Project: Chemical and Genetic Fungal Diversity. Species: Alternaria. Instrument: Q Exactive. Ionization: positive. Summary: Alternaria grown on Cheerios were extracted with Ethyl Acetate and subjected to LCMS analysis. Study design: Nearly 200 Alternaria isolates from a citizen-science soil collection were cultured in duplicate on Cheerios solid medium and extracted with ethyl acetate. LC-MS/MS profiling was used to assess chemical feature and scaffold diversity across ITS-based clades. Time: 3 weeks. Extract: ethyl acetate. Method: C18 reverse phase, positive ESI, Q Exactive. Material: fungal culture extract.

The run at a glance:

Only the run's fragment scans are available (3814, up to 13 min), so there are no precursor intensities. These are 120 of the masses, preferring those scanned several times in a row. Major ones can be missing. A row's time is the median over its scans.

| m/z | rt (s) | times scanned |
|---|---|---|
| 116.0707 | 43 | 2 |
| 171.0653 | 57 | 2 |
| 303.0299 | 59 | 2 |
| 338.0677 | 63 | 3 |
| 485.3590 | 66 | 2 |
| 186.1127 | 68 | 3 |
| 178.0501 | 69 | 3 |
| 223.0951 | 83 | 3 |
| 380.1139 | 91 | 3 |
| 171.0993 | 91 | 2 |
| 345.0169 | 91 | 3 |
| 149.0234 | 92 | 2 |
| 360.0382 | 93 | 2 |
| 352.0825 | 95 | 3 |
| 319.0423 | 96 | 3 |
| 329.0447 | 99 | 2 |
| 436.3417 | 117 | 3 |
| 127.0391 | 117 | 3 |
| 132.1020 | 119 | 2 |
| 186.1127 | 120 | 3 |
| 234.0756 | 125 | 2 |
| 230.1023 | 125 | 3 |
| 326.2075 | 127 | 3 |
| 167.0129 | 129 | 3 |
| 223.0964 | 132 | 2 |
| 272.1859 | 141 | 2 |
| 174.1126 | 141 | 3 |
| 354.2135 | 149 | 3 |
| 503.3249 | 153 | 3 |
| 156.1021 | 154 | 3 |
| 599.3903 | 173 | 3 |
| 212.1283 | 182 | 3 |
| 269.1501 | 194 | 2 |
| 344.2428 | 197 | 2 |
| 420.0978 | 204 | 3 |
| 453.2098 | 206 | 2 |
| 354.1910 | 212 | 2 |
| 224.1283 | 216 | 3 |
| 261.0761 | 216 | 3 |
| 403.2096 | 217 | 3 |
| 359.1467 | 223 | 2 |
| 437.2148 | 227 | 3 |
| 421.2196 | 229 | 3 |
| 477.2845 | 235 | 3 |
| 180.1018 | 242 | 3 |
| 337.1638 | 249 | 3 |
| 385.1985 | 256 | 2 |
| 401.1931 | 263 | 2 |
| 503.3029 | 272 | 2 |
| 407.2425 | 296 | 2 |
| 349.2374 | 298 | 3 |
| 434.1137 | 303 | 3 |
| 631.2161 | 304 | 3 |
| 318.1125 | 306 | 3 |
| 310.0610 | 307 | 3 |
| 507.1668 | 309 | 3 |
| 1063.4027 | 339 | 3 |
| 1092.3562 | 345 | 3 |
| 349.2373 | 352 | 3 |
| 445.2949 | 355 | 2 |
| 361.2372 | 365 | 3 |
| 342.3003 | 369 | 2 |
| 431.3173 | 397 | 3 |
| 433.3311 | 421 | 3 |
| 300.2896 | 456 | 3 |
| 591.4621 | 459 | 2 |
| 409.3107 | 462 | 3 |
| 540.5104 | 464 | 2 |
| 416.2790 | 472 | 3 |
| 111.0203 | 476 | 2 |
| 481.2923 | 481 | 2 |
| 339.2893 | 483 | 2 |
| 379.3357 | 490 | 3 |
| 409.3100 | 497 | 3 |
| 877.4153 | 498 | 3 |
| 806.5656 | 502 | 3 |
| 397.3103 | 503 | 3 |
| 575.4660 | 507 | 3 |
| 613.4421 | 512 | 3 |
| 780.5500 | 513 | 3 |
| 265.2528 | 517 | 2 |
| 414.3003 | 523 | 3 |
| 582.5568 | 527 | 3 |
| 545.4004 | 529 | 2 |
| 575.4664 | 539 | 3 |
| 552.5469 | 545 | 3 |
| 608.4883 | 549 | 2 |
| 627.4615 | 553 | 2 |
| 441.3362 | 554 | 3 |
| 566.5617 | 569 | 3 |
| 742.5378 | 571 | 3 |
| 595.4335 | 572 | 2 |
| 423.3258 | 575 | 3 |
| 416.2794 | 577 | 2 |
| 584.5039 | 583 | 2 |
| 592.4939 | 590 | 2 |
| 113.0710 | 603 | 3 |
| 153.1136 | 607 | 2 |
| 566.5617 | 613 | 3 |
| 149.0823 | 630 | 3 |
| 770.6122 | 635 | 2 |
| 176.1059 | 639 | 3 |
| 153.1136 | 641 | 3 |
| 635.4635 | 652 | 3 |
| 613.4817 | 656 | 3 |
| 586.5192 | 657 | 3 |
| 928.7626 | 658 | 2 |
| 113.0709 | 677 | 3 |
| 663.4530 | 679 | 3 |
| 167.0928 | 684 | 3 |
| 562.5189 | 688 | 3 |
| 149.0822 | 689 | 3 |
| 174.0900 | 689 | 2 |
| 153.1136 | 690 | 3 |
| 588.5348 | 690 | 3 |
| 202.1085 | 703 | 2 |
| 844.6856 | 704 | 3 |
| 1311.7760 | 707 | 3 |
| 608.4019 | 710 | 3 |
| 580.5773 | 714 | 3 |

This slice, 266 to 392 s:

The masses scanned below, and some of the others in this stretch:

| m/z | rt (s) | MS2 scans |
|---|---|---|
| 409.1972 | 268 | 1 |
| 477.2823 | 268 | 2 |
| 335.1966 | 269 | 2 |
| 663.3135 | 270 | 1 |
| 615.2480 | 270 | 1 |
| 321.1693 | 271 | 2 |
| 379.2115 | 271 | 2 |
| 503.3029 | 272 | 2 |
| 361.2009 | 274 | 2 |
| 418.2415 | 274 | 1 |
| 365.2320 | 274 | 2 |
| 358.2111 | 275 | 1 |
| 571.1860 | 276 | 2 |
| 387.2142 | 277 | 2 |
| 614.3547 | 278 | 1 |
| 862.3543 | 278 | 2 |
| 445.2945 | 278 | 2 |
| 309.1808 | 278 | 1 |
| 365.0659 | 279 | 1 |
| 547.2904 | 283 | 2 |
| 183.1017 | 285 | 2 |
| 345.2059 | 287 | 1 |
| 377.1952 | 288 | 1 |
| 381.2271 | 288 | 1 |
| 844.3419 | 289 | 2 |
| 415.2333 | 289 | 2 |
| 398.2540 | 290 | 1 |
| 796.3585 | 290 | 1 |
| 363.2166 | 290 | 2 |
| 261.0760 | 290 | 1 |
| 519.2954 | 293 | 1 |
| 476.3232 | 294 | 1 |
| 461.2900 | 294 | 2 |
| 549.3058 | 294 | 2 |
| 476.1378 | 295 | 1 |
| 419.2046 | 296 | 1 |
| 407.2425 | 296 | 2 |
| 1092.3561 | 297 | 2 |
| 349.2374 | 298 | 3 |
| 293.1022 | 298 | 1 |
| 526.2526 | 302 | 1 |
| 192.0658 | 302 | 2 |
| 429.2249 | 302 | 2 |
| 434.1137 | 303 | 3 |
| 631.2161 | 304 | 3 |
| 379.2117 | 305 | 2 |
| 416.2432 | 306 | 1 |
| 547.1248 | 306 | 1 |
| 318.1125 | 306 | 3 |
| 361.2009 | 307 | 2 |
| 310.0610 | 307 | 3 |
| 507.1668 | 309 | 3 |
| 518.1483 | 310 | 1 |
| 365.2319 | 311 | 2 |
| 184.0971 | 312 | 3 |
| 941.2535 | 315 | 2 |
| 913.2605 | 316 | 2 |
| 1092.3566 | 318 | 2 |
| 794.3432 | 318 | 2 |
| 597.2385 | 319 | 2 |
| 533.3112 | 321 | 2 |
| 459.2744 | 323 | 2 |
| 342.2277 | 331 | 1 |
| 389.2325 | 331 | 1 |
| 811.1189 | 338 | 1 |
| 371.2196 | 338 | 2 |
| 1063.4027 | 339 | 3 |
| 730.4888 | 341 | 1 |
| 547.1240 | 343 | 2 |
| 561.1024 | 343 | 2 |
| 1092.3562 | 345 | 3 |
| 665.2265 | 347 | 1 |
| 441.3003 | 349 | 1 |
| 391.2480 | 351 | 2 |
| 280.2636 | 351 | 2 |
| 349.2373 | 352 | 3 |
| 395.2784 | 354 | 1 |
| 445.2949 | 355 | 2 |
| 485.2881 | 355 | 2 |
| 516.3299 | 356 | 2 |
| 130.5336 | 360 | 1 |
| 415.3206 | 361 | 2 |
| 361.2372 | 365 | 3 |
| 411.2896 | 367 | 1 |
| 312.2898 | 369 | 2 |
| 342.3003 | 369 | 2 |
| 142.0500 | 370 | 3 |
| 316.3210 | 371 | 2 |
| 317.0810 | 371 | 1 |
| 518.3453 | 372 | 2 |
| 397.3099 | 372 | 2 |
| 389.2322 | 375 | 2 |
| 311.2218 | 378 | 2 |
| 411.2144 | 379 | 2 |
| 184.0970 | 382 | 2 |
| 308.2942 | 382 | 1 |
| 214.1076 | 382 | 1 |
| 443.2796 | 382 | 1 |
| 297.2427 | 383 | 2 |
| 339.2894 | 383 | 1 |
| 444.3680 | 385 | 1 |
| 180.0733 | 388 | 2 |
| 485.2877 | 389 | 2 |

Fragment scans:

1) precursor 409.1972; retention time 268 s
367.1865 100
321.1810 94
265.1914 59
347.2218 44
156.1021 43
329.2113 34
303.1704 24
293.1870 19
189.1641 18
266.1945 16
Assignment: Neutral losses: C2H2O to 367.1865. Low-mass fragments fit 156.1021 C8H14NO2+. Tentative formulas, best first: C20H29N2O7+, score 0.26. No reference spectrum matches.

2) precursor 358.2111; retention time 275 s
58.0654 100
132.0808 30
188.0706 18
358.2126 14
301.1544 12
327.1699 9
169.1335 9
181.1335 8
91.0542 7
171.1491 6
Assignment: Ion formula probably C20H28N3O3+. Estimated probability 0.79.
Peak formulas, by exact mass:
58.0654 C3H8N+
91.0542 C7H7+
132.0808 C9H10N+
169.1335 C9H17N2O+
171.1491 C9H19N2O+
181.1335 C10H17N2O+
188.0706 C11H10NO2+
301.1544 C17H21N2O3+ loss of C3H7N
327.1699 C19H23N2O3+ loss of CH5N
358.2126 C20H28N3O3+ precursor

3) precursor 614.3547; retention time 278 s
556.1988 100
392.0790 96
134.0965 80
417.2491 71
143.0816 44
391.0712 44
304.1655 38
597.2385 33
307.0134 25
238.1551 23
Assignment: Low-mass fragments fit 143.0816 C6H11N2O2+, 134.0965 C9H12N+. No confident formula. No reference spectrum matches.

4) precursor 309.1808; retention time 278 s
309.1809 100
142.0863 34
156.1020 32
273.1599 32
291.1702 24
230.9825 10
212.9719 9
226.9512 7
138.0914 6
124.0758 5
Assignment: Ion formula probably C16H25N2O4+. Estimated probability 0.59.
Peak formulas, by exact mass:
124.0758 C7H10NO+
138.0914 C8H12NO+
142.0863 C7H12NO2+
156.1020 C8H14NO2+
273.1599 C16H21N2O2+ loss of 2 H2O
291.1702 C16H23N2O3+ loss of H2O
309.1809 C16H25N2O4+ precursor

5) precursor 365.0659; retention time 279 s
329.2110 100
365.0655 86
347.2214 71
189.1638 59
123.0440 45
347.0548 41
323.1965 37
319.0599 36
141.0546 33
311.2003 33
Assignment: C20H13O7+; most likely C20H12O7 as [M+H]+. No structure assigned. Much of the strong signal is not assigned to this ion.

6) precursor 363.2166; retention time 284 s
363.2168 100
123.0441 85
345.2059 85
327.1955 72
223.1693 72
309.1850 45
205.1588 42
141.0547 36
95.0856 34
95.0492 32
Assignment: Ion formula C21H31O5+; adduct and structure open. Estimated probability 1.00. Class: Prenol lipids.
Peak formulas, by exact mass:
95.0492 C6H7O+
95.0856 C7H11+
123.0441 C7H7O2+
141.0547 C7H9O3+
205.1588 C14H21O+
223.1693 C14H23O2+
309.1850 C21H25O2+ loss of 3 H2O
327.1955 C21H27O3+ loss of 2 H2O
345.2059 C21H29O4+ loss of H2O
363.2168 C21H31O5+ precursor

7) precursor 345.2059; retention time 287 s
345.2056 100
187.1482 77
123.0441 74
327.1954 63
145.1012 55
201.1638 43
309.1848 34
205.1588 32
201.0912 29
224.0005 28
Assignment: Ion formula C21H29O4+; adduct and structure open. Estimated probability 1.00.
Peak formulas, by exact mass:
123.0441 C7H7O2+
145.1012 C11H13+
187.1482 C14H19+
201.0912 C13H13O2+
201.1638 C15H21+
205.1588 C14H21O+
309.1848 C21H25O2+ loss of 2 H2O
327.1954 C21H27O3+ loss of H2O
345.2056 C21H29O4+ precursor

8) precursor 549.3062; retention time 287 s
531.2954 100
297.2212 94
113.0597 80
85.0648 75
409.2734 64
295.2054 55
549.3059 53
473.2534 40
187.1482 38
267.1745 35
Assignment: Ion formula C30H45O9+; adduct and structure open. Estimated probability 0.94. Class: Steroids and steroid derivatives.
Peak formulas, by exact mass:
85.0648 C5H9O+
113.0597 C6H9O2+
187.1482 C14H19+
267.1745 C19H23O+
295.2054 C21H27O+
297.2212 C21H29O+
409.2734 C27H37O3+
473.2534 C27H37O7+ loss of C3H8O2
531.2954 C30H43O8+ loss of H2O
549.3059 C30H45O9+ precursor

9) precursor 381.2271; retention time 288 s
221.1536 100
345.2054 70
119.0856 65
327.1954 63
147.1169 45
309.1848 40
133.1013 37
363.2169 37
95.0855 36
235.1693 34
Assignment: Ion formula C21H33O6+; adduct and structure open. Estimated probability 0.99. Class: Prenol lipids.
Peak formulas, by exact mass:
95.0855 C7H11+
119.0856 C9H11+
133.1013 C10H13+
147.1169 C11H15+
221.1536 C14H21O2+
235.1693 C15H23O2+
309.1848 C21H25O2+
327.1954 C21H27O3+ loss of 3 H2O
345.2054 C21H29O4+ loss of 2 H2O
363.2169 C21H31O5+ loss of H2O

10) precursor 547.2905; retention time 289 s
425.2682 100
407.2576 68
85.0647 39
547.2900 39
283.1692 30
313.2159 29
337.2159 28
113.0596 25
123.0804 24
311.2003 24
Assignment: Ion formula probably C30H43O9+. Estimated probability 0.59.
Peak formulas, by exact mass:
85.0647 C5H9O+
113.0596 C6H9O2+
123.0804 C8H11O+
283.1692 C19H23O2+
311.2003 C21H27O2+
313.2159 C21H29O2+
337.2159 C23H29O2+
407.2576 C27H35O3+
425.2682 C27H37O4+
547.2900 C30H43O9+ precursor

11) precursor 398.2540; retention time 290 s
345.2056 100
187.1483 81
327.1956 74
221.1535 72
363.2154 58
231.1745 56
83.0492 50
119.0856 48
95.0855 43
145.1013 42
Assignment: Ion formula C21H36NO6+; adduct and structure open. Estimated probability 0.95.
Peak formulas, by exact mass:
83.0492 C5H7O+
95.0855 C7H11+
119.0856 C9H11+
145.1013 C11H13+
187.1483 C14H19+
221.1535 C14H21O2+
231.1745 C16H23O+
327.1956 C21H27O3+
345.2056 C21H29O4+ loss of 2 H2O + NH3

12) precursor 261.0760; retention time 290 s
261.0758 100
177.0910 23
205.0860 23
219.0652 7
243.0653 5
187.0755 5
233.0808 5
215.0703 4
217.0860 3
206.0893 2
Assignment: C14H13O5+; most likely C14H12O5 as [M+H]+. No structure assigned. Estimated probability 0.72.
Peak formulas, by exact mass:
177.0910 C11H13O2+ loss of C3O3
187.0755 C12H11O2+ loss of C2H2O3
205.0860 C12H13O3+ loss of C2O2
215.0703 C13H11O3+ loss of CH2O2
217.0860 C13H13O3+ loss of CO2
219.0652 C12H11O4+ loss of C2H2O
233.0808 C13H13O4+ loss of CO
243.0653 C14H11O4+ loss of H2O
261.0758 C14H13O5+ precursor
Chance of each structure for C14H12O5 [M+H]+:
0.06 COc1cc(O)c2c(=O)oc3c(c2c1)C(=O)CC3C
0.06 1-deoxyrubralactone, COc1cc(O)c2c(=O)oc3c(c2c1)C(C)CC3=O
0.04 6-hydroxy-2,3,8-trimethyl-4-oxochromene-5,7-dicarbaldehyde, Cc1oc2c(C)c(C=O)c(O)c(C=O)c2c(=O)c1C
0.84 something else

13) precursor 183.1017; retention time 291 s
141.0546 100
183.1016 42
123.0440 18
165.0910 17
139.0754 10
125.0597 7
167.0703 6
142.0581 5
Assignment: Ion formula C10H15O3+; adduct and structure open. Estimated probability 1.00.
Peak formulas, by exact mass:
123.0440 C7H7O2+ loss of C3H8O
125.0597 C7H9O2+ loss of C3H6O
139.0754 C8H11O2+ loss of C2H4O
141.0546 C7H9O3+ loss of C3H6
165.0910 C10H13O2+ loss of H2O
167.0703 C9H11O3+ loss of CH4
183.1016 C10H15O3+ precursor

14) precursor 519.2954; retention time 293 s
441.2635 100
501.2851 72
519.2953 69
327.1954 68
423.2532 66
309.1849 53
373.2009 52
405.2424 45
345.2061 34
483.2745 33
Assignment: Ion formula C29H43O8+; adduct and structure open. Estimated probability 0.99.
Peak formulas, by exact mass:
309.1849 C21H25O2+
327.1954 C21H27O3+
345.2061 C21H29O4+
373.2009 C22H29O5+
405.2424 C27H33O3+
423.2532 C27H35O4+
441.2635 C27H37O5+ loss of C2H6O3
483.2745 C29H39O6+ loss of 2 H2O
501.2851 C29H41O7+ loss of H2O
519.2953 C29H43O8+ precursor

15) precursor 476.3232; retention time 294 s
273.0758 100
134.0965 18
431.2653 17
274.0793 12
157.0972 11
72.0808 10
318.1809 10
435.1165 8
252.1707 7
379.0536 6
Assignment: Neutral losses: C2H7N to 431.2653. Low-mass fragments fit 157.0972 C7H13N2O2+, 134.0965 C9H12N+, 72.0808 C4H10N+. No confident formula. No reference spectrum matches.

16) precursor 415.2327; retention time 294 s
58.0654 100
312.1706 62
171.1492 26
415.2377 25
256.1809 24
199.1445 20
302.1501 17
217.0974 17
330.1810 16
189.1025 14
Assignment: [M+H]+ of C22H30N4O4. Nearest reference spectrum Tentoxin, CC(C)CC1NC(=O)C(C)N(C)C(=O)CNC(=O)C(=Cc2ccccc2)N(C)C1=O; the fit is partial, so an isomer is as likely. (Organic acids and derivatives > Carboxylic acids and derivatives).
Peak formulas, by exact mass:
58.0654 C3H8N+
171.1492 C9H19N2O+
189.1025 C11H13N2O+
199.1445 C10H19N2O2+
217.0974 C12H13N2O2+
256.1809 C16H22N3+
302.1501 C16H20N3O3+
312.1706 C18H22N3O2+
330.1810 C18H24N3O3+ loss of C4H7NO
415.2377 C22H31N4O4+ precursor

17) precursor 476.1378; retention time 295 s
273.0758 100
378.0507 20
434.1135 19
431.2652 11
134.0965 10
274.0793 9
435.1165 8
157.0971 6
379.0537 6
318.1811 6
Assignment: Low-mass fragments fit 157.0971 C7H13N2O2+, 134.0965 C9H12N+. No confident formula. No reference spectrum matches.

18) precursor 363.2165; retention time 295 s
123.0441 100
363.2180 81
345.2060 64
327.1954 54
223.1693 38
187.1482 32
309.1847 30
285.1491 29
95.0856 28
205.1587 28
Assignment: Ion formula C21H31O5+; adduct and structure open. Estimated probability 1.00.
Peak formulas, by exact mass:
95.0856 C7H11+
123.0441 C7H7O2+
187.1482 C14H19+
205.1587 C14H21O+
223.1693 C14H23O2+
285.1491 C18H21O3+
309.1847 C21H25O2+ loss of 3 H2O
327.1954 C21H27O3+ loss of 2 H2O
345.2060 C21H29O4+ loss of H2O
363.2180 C21H31O5+ precursor

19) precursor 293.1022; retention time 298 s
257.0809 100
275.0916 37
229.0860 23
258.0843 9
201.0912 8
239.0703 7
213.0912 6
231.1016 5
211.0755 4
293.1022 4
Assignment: [M+H]+ of C15H16O6. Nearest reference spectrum Altenuene, COc1cc(O)c2c(c1)C1=CC(O)C(O)CC1(C)OC2=O; the fit is partial, so an isomer is as likely.
Peak formulas, by exact mass:
201.0912 C13H13O2+ loss of C2H4O4
211.0755 C14H11O2+
213.0912 C14H13O2+ loss of CH4O4
229.0860 C14H13O3+ loss of CH2O2 + H2O
231.1016 C14H15O3+ loss of CH2O3
239.0703 C15H11O3+ loss of 3 H2O
257.0809 C15H13O4+ loss of 2 H2O
275.0916 C15H15O5+ loss of H2O
293.1022 C15H17O6+ precursor

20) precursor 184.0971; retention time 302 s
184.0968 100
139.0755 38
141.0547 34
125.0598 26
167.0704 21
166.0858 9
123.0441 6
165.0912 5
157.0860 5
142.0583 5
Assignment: C9H14NO3+; most likely C9H13NO3 as [M+H]+. No structure assigned. Estimated probability 0.89.
Peak formulas, by exact mass:
123.0441 C7H7O2+ loss of C2H7NO
125.0598 C7H9O2+ loss of C2H5NO
139.0755 C8H11O2+ loss of CH3NO
141.0547 C7H9O3+ loss of C2H5N
157.0860 C8H13O3+ loss of HCN
166.0858 C9H12NO2+ loss of H2O
167.0704 C9H11O3+ loss of NH3
184.0968 C9H14NO3+ precursor
Chance of each structure for C9H13NO3 [M+H]+:
0.15 3-Aipta, CC(=O)C1=C(O)C(C(C)C)NC1=O
0.85 something else

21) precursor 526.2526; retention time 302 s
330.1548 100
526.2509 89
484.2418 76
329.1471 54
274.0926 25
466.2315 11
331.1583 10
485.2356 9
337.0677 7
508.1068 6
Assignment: Neutral losses: C2H2O to 484.2418, C2H4O2 to 466.2315. No confident formula. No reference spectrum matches.

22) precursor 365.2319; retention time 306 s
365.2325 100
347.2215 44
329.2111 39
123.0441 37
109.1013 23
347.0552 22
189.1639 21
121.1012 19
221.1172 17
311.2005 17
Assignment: Ion formula C21H33O5+; adduct and structure open. Estimated probability 1.00.
Peak formulas, by exact mass:
109.1013 C8H13+
121.1012 C9H13+
123.0441 C7H7O2+
189.1639 C14H21+
221.1172 C13H17O3+
311.2005 C21H27O2+ loss of 3 H2O
329.2111 C21H29O3+ loss of 2 H2O
347.2215 C21H31O4+ loss of H2O
365.2325 C21H33O5+ precursor

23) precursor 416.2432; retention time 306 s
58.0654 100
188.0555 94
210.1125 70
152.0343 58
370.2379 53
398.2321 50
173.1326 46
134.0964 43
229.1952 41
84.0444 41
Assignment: C24H34NO5+; most likely C24H33NO5 as [M+H]+. No structure assigned. Estimated probability 0.96.
Peak formulas, by exact mass:
58.0654 C3H8N+
84.0444 C4H6NO+
134.0964 C9H12N+
152.0343 C7H6NO3+
173.1326 C13H17+
188.0555 C7H10NO5+
210.1125 C11H16NO3+
229.1952 C17H25+
370.2379 C23H32NO3+ loss of CH2O2
398.2321 C24H32NO4+ loss of H2O

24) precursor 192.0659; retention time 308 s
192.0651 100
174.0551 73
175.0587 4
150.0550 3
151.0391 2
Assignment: Ion formula C10H10NO3+; adduct and structure open. Estimated probability 1.00.
Peak formulas, by exact mass:
174.0551 C10H8NO2+ loss of H2O
192.0651 C10H10NO3+ precursor

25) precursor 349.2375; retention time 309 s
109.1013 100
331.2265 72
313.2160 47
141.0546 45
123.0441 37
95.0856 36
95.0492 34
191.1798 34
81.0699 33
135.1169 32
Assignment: Ion formula C21H33O4+; adduct and structure open. Estimated probability 1.00. Class: Prenol lipids.
Peak formulas, by exact mass:
81.0699 C6H9+
95.0492 C6H7O+
95.0856 C7H11+
109.1013 C8H13+
123.0441 C7H7O2+
135.1169 C10H15+
141.0546 C7H9O3+
191.1798 C14H23+
313.2160 C21H29O2+ loss of 2 H2O
331.2265 C21H31O3+ loss of H2O

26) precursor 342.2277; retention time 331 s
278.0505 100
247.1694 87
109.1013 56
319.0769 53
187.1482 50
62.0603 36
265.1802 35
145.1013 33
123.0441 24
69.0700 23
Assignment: Ion formula probably C18H32NO5+. This scan alone may not settle the call. Estimated probability 0.75.
Peak formulas, by exact mass:
69.0700 C5H9+
109.1013 C8H13+
123.0441 C7H7O2+
145.1013 C11H13+
187.1482 C14H19+
247.1694 C16H23O2+
265.1802 C16H25O3+ loss of C2H7NO2

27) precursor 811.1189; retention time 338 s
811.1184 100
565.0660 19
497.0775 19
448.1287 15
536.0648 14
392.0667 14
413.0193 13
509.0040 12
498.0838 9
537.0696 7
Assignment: No confident formula. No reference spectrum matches.

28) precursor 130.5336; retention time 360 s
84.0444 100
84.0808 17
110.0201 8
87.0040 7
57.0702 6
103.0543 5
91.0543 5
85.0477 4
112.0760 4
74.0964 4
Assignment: No confident formula. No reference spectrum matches.

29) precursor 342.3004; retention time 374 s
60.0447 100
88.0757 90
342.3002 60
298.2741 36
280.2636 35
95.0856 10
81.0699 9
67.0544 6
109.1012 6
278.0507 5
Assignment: Ion formula probably C20H40NO3+. Estimated probability 0.81.
Peak formulas, by exact mass:
60.0447 C2H6NO+
67.0544 C5H7+
81.0699 C6H9+
88.0757 C4H10NO+
95.0856 C7H11+
109.1012 C8H13+
280.2636 C18H34NO+ loss of C2H6O2
298.2741 C18H36NO2+ loss of C2H4O
342.3002 C20H40NO3+ precursor

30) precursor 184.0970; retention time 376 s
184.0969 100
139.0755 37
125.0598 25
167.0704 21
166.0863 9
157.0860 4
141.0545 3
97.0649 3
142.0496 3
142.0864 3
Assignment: C9H14NO3+; most likely C9H13NO3 as [M+H]+. No structure assigned. Estimated probability 0.93.
Peak formulas, by exact mass:
97.0649 C6H9O+ loss of C3H5NO2
125.0598 C7H9O2+ loss of C2H5NO
139.0755 C8H11O2+ loss of CH3NO
141.0545 C7H9O3+ loss of C2H5N
142.0496 C6H8NO3+ loss of C3H6
142.0864 C7H12NO2+ loss of C2H2O
157.0860 C8H13O3+ loss of HCN
166.0863 C9H12NO2+ loss of H2O
167.0704 C9H11O3+ loss of NH3
184.0969 C9H14NO3+ precursor
Chance of each structure for C9H13NO3 [M+H]+:
0.15 3-Aipta, CC(=O)C1=C(O)C(C(C)C)NC1=O
0.85 something else

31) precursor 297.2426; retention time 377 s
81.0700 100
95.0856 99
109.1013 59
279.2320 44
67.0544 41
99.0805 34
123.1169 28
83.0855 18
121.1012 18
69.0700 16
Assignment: Ion formula C18H33O3+; adduct and structure open. Estimated probability 1.00.
Peak formulas, by exact mass:
67.0544 C5H7+
69.0700 C5H9+
81.0700 C6H9+
83.0855 C6H11+
95.0856 C7H11+
99.0805 C6H11O+
109.1013 C8H13+
121.1012 C9H13+
123.1169 C9H15+
279.2320 C18H31O2+ loss of H2O

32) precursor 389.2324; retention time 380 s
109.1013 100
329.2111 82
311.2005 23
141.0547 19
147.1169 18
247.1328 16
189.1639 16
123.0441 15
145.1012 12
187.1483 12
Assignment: Ion formula C23H33O5+; adduct and structure open. Estimated probability 1.00. Class: Prenol lipids.
Peak formulas, by exact mass:
109.1013 C8H13+
123.0441 C7H7O2+
141.0547 C7H9O3+
145.1012 C11H13+
147.1169 C11H15+
187.1483 C14H19+
189.1639 C14H21+
247.1328 C15H19O3+
311.2005 C21H27O2+ loss of C2H6O3
329.2111 C21H29O3+ loss of C2H4O2

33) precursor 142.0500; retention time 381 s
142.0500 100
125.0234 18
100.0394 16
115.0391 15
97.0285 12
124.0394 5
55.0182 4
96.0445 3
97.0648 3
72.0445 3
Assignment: Ion formula C6H8NO3+; adduct and structure open. Estimated probability 0.99.
Peak formulas, by exact mass:
55.0182 C3H3O+ loss of C3H5NO2
72.0445 C3H6NO+ loss of C3H2O2
96.0445 C5H6NO+ loss of CH2O2
97.0285 C5H5O2+ loss of CH3NO
100.0394 C4H6NO2+ loss of C2H2O
115.0391 C5H7O3+ loss of HCN
124.0394 C6H6NO2+ loss of H2O
125.0234 C6H5O3+ loss of NH3
142.0500 C6H8NO3+ precursor

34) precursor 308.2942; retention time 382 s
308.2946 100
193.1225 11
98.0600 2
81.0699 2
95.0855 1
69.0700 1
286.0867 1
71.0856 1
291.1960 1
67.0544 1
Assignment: Low-mass fragments fit 98.0600 C5H8NO+, 95.0855 C7H11+, 81.0699 C6H9+, 71.0856 C5H11+, 69.0700 C5H9+, 67.0544 C5H7+. No confident formula. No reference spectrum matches.

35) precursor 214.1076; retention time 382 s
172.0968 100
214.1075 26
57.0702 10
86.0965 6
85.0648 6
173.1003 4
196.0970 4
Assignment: Ion formula C10H16NO4+; adduct and structure open. Estimated probability 1.00.
Peak formulas, by exact mass:
57.0702 C4H9+
85.0648 C5H9O+
86.0965 C5H12N+
172.0968 C8H14NO3+ loss of C2H2O
196.0970 C10H14NO3+ loss of H2O
214.1075 C10H16NO4+ precursor

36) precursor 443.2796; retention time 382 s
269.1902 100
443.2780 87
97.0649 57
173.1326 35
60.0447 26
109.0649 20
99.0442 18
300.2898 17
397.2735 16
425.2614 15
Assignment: C27H39O5+; most likely C27H38O5 as [M+H]+. No structure assigned. Estimated probability 0.96. Class: Steroids and steroid derivatives.
Peak formulas, by exact mass:
97.0649 C6H9O+
99.0442 C5H7O2+
109.0649 C7H9O+
173.1326 C13H17+
269.1902 C19H25O+
397.2735 C26H37O3+ loss of CH2O2
443.2780 C27H39O5+ precursor

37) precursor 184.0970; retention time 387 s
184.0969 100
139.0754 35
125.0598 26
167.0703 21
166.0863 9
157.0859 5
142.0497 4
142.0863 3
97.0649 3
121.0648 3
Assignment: C9H14NO3+; most likely C9H13NO3 as [M+H]+. No structure assigned. Estimated probability 0.93.
Peak formulas, by exact mass:
97.0649 C6H9O+ loss of C3H5NO2
121.0648 C8H9O+ loss of CH5NO2
125.0598 C7H9O2+ loss of C2H5NO
139.0754 C8H11O2+ loss of CH3NO
142.0497 C6H8NO3+ loss of C3H6
142.0863 C7H12NO2+ loss of C2H2O
157.0859 C8H13O3+ loss of HCN
166.0863 C9H12NO2+ loss of H2O
167.0703 C9H11O3+ loss of NH3
184.0969 C9H14NO3+ precursor
Chance of each structure for C9H13NO3 [M+H]+:
0.15 3-Aipta, CC(=O)C1=C(O)C(C(C)C)NC1=O
0.85 something else

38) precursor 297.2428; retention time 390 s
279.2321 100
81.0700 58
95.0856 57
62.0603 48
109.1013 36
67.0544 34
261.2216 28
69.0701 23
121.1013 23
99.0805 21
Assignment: Ion formula C18H33O3+; adduct and structure open. Estimated probability 1.00.
Peak formulas, by exact mass:
67.0544 C5H7+
69.0701 C5H9+
81.0700 C6H9+
95.0856 C7H11+
99.0805 C6H11O+
109.1013 C8H13+
121.1013 C9H13+
261.2216 C18H29O+ loss of 2 H2O
279.2321 C18H31O2+ loss of H2O

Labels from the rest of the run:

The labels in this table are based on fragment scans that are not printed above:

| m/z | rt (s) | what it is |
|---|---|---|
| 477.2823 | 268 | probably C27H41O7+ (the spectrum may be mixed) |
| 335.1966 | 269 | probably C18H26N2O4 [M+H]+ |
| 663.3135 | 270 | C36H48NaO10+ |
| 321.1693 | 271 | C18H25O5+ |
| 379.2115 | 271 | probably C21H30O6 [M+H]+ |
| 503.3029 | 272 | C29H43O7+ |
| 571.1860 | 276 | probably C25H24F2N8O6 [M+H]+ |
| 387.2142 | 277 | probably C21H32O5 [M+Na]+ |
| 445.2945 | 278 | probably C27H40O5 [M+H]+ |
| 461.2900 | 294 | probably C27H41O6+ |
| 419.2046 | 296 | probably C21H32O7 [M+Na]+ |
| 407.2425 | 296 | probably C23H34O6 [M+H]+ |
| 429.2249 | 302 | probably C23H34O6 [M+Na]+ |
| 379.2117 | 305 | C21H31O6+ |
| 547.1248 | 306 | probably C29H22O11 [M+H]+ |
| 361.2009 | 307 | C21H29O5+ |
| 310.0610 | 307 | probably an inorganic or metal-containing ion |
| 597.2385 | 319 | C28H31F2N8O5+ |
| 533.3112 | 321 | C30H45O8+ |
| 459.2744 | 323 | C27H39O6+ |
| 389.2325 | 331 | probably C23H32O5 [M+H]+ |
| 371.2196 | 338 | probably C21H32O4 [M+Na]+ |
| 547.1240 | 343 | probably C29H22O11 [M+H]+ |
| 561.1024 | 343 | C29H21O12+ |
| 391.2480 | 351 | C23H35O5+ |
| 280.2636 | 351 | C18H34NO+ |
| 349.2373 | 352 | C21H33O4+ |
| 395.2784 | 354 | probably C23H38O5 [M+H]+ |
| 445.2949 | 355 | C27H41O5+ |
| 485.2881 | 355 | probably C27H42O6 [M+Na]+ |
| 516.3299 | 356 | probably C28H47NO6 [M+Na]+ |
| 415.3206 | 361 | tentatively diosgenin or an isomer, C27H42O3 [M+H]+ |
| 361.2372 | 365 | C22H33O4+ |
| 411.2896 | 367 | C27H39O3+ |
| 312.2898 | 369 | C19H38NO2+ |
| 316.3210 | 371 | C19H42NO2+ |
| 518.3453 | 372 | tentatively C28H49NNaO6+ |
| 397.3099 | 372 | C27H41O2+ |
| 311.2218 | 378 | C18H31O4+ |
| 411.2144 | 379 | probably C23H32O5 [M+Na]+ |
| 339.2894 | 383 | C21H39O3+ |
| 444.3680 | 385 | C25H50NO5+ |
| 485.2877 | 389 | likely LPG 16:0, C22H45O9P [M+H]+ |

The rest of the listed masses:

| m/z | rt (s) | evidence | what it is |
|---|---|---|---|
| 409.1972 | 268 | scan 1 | no label |
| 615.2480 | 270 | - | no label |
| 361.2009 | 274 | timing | probably [M+H-H2O]+ of the molecule that gives 379.2115 (C21H30O6) |
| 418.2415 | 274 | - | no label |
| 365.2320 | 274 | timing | probably [M+H]+ of the molecule that gives 387.2142 (C21H32O5) |
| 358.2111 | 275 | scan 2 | tentatively C20H28N3O3+ |
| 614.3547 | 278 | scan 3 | no label |
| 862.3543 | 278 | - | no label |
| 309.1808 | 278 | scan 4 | tentatively C16H25N2O4+ |
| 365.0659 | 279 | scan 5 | probably C20H12O7 [M+H]+ (the spectrum may be mixed) |
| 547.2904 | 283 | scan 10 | tentatively C30H43O9+ |
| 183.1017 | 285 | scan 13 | C10H15O3+ |
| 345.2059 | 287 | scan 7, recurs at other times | C21H29O4+ (perhaps background, or a peak's tail) |
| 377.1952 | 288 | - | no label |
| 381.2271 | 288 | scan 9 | C21H33O6+ |
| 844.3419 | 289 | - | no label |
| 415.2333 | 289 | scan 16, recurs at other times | tentatively Tentoxin or an isomer, C22H30N4O4 [M+H]+ (perhaps background, or a peak's tail) |
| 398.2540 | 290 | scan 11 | C21H36NO6+ |
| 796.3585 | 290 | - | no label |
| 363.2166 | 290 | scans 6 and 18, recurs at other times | C21H31O5+ (perhaps background, or a peak's tail) |
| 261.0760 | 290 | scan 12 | probably C14H12O5 [M+H]+ |
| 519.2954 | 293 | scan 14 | C29H43O8+ |
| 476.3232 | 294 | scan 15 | no label |
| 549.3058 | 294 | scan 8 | C30H45O9+ |
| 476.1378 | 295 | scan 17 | no label |
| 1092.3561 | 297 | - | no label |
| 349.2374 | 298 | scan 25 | C21H33O4+ |
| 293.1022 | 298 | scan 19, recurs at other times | tentatively Altenuene or an isomer, C15H16O6 [M+H]+ (perhaps background, or a peak's tail) |
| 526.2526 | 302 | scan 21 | no label |
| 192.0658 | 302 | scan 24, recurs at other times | C10H10NO3+ (perhaps background, or a peak's tail) |
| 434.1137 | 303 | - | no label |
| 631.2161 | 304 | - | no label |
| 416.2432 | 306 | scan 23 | probably C24H33NO5 [M+H]+ |
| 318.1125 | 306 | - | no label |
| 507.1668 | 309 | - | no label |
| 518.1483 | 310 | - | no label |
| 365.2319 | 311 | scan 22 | C21H33O5+ |
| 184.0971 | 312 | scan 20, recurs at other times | probably C9H13NO3 [M+H]+ (perhaps background, or a peak's tail) |
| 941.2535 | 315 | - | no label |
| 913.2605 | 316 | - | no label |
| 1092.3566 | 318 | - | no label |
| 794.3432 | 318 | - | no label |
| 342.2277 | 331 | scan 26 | tentatively C18H32NO5+ |
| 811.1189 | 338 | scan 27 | no label |
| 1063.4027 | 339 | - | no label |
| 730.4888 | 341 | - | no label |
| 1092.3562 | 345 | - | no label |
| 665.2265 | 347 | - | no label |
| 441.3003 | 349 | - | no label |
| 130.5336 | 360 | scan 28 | no label |
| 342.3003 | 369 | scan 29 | tentatively C20H40NO3+ |
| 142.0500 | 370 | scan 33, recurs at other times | C6H8NO3+ (perhaps background, or a peak's tail) |
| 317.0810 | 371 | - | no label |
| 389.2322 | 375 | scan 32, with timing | probably [M+H]+ of the molecule that gives 411.2144 (C23H32O5) |
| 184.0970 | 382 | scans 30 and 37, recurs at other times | probably C9H13NO3 [M+H]+ (perhaps background, or a peak's tail) |
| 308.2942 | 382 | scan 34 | no label |
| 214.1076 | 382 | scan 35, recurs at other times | C10H16NO4+ (perhaps background, or a peak's tail) |
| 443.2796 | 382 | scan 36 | probably C27H38O5 [M+H]+ |
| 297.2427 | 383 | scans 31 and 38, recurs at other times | C18H33O3+ (perhaps background, or a peak's tail) |
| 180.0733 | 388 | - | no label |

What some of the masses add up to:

- At 271 s, 2 masses probably come from one molecule, C21H30O6: 379.2115 [M+H]+ and 361.2009 [M+H-H2O]+.
- At 277 s, 2 masses probably come from one molecule, C21H32O5: 387.2142 [M+Na]+ and 365.2320 [M+H]+.
- At 379 s, 2 masses probably come from one molecule, C23H32O5: 411.2144 [M+Na]+ and 389.2322 [M+H]+.